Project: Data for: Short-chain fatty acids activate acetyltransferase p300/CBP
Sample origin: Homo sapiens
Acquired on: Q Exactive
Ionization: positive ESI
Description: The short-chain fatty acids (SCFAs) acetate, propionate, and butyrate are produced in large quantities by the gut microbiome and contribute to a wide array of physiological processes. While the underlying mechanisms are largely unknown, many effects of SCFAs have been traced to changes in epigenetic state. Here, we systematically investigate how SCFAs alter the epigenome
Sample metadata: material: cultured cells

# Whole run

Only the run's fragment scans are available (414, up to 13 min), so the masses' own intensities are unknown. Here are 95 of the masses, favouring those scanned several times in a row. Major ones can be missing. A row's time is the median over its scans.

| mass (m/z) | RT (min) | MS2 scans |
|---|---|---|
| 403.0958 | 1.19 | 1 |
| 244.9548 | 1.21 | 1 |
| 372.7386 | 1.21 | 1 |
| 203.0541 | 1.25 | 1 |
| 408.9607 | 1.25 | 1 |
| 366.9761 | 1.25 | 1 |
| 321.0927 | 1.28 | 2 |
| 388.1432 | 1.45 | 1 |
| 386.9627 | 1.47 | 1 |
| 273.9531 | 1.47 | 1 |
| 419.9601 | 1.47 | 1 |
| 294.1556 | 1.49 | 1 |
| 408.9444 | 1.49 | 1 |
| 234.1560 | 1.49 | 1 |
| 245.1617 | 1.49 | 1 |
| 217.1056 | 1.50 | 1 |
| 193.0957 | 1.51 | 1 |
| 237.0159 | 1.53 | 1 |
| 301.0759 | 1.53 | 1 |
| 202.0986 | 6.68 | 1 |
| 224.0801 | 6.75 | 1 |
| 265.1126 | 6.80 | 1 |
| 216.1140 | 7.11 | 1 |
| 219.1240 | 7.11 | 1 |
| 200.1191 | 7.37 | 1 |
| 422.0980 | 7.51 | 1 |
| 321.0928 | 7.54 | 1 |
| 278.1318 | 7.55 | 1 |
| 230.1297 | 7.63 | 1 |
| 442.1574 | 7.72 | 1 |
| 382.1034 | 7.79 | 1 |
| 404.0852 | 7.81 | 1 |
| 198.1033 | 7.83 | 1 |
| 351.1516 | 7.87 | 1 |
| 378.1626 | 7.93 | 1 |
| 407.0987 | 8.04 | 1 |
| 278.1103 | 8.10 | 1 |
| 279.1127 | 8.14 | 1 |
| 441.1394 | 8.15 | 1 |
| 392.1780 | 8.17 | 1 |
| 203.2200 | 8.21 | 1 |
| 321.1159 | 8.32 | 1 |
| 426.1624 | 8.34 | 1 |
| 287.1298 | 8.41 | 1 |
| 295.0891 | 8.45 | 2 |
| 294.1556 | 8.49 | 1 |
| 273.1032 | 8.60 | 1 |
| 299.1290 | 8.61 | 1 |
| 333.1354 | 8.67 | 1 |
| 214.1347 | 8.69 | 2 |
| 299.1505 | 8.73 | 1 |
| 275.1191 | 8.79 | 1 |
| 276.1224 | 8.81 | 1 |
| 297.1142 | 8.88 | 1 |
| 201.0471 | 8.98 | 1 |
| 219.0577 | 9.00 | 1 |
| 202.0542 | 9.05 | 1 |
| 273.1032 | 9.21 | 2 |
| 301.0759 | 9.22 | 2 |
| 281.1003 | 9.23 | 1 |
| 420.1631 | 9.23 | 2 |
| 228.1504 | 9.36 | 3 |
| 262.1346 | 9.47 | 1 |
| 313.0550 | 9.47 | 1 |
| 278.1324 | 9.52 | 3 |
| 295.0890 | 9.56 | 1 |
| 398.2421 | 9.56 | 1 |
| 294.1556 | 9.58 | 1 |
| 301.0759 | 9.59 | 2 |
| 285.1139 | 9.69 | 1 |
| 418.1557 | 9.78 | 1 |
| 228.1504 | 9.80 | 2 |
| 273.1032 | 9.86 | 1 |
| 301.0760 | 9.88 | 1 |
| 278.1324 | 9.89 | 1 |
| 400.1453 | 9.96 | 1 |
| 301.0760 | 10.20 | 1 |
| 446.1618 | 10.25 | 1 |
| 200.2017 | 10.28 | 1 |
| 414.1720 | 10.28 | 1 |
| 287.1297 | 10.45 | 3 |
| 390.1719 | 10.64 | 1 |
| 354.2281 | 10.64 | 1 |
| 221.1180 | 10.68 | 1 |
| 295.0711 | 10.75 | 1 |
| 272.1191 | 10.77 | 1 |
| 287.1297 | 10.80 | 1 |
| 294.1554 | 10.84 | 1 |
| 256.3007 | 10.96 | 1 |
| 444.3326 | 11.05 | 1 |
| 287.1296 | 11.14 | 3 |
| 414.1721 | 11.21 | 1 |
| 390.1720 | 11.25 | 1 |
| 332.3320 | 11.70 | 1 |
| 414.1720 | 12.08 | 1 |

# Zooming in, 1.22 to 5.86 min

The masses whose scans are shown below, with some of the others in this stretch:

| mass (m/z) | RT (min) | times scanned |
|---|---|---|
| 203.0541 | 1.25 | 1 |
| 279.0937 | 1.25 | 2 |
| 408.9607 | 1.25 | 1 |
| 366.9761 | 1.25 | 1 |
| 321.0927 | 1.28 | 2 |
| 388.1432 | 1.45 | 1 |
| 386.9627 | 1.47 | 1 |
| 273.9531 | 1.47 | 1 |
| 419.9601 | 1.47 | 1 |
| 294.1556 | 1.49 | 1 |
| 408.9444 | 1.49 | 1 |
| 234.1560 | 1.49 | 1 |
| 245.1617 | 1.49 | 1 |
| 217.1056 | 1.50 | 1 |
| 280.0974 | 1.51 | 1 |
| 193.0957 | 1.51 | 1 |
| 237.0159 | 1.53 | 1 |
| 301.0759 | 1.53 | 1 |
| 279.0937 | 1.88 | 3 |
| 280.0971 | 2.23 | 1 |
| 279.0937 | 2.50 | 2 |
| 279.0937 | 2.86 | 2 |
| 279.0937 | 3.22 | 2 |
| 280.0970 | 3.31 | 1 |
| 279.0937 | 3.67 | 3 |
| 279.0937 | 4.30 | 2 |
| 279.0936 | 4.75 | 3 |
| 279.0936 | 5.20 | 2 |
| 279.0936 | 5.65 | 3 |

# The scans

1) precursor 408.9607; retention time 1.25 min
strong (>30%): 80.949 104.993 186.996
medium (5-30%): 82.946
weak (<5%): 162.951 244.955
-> Reads as salt cluster ion (C8H12O8ClNa6+).

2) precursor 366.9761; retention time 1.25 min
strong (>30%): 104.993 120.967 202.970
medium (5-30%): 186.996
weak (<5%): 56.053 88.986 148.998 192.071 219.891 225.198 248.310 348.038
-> Reads as salt cluster ion (C6H12O10PNa4+).

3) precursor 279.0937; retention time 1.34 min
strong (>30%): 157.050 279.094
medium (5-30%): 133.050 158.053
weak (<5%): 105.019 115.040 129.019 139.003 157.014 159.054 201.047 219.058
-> Ion formula probably C18H16OP+.

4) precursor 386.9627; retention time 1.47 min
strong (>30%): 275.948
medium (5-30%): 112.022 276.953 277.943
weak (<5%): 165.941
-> Reads as inorganic or metal-containing ion.

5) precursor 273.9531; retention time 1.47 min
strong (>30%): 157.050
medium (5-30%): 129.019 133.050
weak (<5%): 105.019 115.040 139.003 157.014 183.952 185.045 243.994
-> Not annotated.

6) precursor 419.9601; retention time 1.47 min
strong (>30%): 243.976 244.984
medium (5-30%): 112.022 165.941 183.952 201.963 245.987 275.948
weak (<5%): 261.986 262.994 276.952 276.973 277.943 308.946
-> Reads as inorganic or metal-containing ion.

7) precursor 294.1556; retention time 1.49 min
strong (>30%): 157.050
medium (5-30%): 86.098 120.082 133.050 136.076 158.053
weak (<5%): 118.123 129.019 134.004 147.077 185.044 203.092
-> [M+NH4]+ of C12H20O7; best candidate, uncertain: Triethyl citrate, CCOC(=O)CC(O)(CC(=O)OCC)C(=O)OCC. Likely class: Carboxylic acids and derivatives.
Structure candidates for C12H20O7 [M+NH4]+, most likely first: 0.69 Triethyl citrate, CCOC(=O)CC(O)(CC(=O)OCC)C(=O)OCC; 0.31 none of these

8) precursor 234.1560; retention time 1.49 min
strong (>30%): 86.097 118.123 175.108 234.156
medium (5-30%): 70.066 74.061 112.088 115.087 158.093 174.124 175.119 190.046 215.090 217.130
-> Neutral losses: NH3 to 217.130. By mass alone: 158.093 C6H12N3O2+, 115.087 C5H11N2O+, 112.088 C5H10N3+.

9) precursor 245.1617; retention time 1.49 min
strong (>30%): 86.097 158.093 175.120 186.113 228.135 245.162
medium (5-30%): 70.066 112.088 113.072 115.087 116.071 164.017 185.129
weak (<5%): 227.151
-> Tentatively C4:0 N-Acyl Arginine, CCCC(=O)NC(CCCNC(=N)N)C(=O)O or a related isomer (C10H20N4O3, [M+H]+). The candidate was generated in silico. Likely class: Carboxylic acids and derivatives.
Peak assignments: 70.066 = C4H8N+; 86.097 = C5H12N+; 112.088 = C5H10N3+; 113.072 = C5H9N2O+; 115.087 = C5H11N2O+; 116.071 = C5H10NO2+; 158.093 = C6H12N3O2+; 175.120 = C6H15N4O2+; 185.129 = C9H17N2O2+; 186.113 = C9H16NO3+; 227.151 = C10H19N4O2+; 228.135 = C10H18N3O3+; 245.162 = precursor

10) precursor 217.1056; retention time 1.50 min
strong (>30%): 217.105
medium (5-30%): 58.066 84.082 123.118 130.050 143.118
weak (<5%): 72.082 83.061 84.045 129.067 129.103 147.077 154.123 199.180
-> By mass alone: 147.077 C5H11N2O3+.

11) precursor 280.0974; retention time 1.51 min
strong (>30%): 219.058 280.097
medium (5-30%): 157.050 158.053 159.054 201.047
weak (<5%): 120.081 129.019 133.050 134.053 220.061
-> Ion formula probably C18H16OP+. What was isolated is the M+1 isotope of that ion.

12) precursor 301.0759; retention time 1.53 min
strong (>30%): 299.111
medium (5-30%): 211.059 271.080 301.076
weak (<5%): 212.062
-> Ion formula probably C18H15NaOP+. This ion alone may not settle the call. Some main peaks are unassigned, so the spectrum may be mixed.

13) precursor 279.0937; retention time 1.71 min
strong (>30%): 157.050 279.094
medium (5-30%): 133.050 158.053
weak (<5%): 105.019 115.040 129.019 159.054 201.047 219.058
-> Ion formula probably C18H16OP+.

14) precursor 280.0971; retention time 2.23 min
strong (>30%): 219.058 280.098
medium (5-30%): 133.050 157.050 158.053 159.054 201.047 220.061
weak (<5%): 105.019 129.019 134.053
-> Ion formula probably C18H16OP+. What was isolated is the M+1 isotope of that ion.

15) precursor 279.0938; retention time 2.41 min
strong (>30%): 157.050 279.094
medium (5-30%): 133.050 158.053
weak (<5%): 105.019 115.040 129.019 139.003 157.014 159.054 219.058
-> Ion formula probably C18H16OP+.

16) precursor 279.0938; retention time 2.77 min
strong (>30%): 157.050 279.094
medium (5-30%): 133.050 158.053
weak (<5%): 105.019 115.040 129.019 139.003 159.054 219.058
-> Ion formula probably C18H16OP+.

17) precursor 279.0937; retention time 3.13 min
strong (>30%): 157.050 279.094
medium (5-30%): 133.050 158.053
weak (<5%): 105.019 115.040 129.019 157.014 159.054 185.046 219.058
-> Ion formula probably C18H16OP+.

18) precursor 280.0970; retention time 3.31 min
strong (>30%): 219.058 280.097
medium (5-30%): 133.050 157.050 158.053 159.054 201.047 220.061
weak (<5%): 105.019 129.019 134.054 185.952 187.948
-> Ion formula probably C18H16OP+. What was isolated is the M+1 isotope of that ion.

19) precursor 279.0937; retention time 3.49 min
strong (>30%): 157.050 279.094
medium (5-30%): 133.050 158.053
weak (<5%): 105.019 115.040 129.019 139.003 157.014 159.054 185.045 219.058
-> Ion formula probably C18H16OP+.

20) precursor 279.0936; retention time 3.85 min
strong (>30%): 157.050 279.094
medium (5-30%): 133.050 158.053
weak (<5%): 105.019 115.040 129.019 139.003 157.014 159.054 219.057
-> Ion formula probably C18H16OP+.

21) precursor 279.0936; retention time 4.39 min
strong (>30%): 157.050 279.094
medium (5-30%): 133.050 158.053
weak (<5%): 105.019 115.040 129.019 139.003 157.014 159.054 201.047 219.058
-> Ion formula probably C18H16OP+.

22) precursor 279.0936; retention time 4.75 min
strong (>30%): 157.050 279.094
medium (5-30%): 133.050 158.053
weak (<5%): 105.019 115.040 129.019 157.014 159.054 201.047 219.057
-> Ion formula probably C18H16OP+.

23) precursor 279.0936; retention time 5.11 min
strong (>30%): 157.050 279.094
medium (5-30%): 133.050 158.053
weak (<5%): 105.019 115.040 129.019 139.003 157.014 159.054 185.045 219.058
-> Ion formula probably C18H16OP+.

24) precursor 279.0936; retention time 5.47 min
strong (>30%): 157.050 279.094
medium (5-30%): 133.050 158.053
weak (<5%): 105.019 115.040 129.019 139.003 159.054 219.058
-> Ion formula probably C18H16OP+.

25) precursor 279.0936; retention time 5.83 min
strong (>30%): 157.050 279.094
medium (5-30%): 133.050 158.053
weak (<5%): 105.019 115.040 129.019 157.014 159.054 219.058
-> Ion formula probably C18H16OP+. Some main peaks are unassigned, so the spectrum may be mixed.

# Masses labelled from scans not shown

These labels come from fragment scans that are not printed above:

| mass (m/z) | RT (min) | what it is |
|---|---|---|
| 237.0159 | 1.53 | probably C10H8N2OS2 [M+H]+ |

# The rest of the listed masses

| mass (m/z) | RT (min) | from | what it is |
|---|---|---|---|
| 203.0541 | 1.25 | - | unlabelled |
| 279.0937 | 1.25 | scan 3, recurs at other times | tentatively C18H16OP+ (perhaps background, or a peak's tail) |
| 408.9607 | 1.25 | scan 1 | probably a salt cluster ion |
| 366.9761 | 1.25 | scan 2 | probably a salt cluster ion |
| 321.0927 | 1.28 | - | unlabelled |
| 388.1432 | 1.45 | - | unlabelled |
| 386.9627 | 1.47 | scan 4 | probably an inorganic or metal-containing ion |
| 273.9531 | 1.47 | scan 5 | unlabelled |
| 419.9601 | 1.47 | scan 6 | probably an inorganic or metal-containing ion |
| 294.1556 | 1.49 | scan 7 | tentatively Triethyl citrate, C12H20O7 [M+NH4]+, usually a lab contaminant |
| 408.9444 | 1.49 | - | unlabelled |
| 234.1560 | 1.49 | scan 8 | unlabelled |
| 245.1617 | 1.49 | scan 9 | tentatively C4:0 N-Acyl Arginine or an isomer, C10H20N4O3 [M+H]+ |
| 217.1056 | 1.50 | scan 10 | unlabelled |
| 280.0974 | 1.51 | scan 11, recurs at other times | perhaps an isotope peak of C18H16OP+ (perhaps background, or a peak's tail) |
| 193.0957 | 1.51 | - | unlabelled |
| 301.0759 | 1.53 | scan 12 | tentatively C18H15NaOP+ (the spectrum may be mixed) |
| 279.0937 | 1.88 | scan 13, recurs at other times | tentatively C18H16OP+ (perhaps background, or a peak's tail) |
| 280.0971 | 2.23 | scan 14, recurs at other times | perhaps an isotope peak of C18H16OP+ (perhaps background, or a peak's tail) |
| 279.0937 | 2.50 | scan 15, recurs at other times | tentatively C18H16OP+ (perhaps background, or a peak's tail) |
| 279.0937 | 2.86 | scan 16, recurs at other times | tentatively C18H16OP+ (perhaps background, or a peak's tail) |
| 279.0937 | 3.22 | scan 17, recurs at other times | tentatively C18H16OP+ (perhaps background, or a peak's tail) |
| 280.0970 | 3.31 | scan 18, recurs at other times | perhaps an isotope peak of C18H16OP+ (perhaps background, or a peak's tail) |
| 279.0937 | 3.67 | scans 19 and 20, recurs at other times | tentatively C18H16OP+ (perhaps background, or a peak's tail) |
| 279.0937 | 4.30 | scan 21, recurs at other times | tentatively C18H16OP+ (perhaps background, or a peak's tail) |
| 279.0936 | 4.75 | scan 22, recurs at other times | tentatively C18H16OP+ (perhaps background, or a peak's tail) |
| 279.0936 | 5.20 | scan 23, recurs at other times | tentatively C18H16OP+ (perhaps background, or a peak's tail) |
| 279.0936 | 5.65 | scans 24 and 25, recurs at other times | tentatively C18H16OP+ (perhaps background, or a peak's tail) |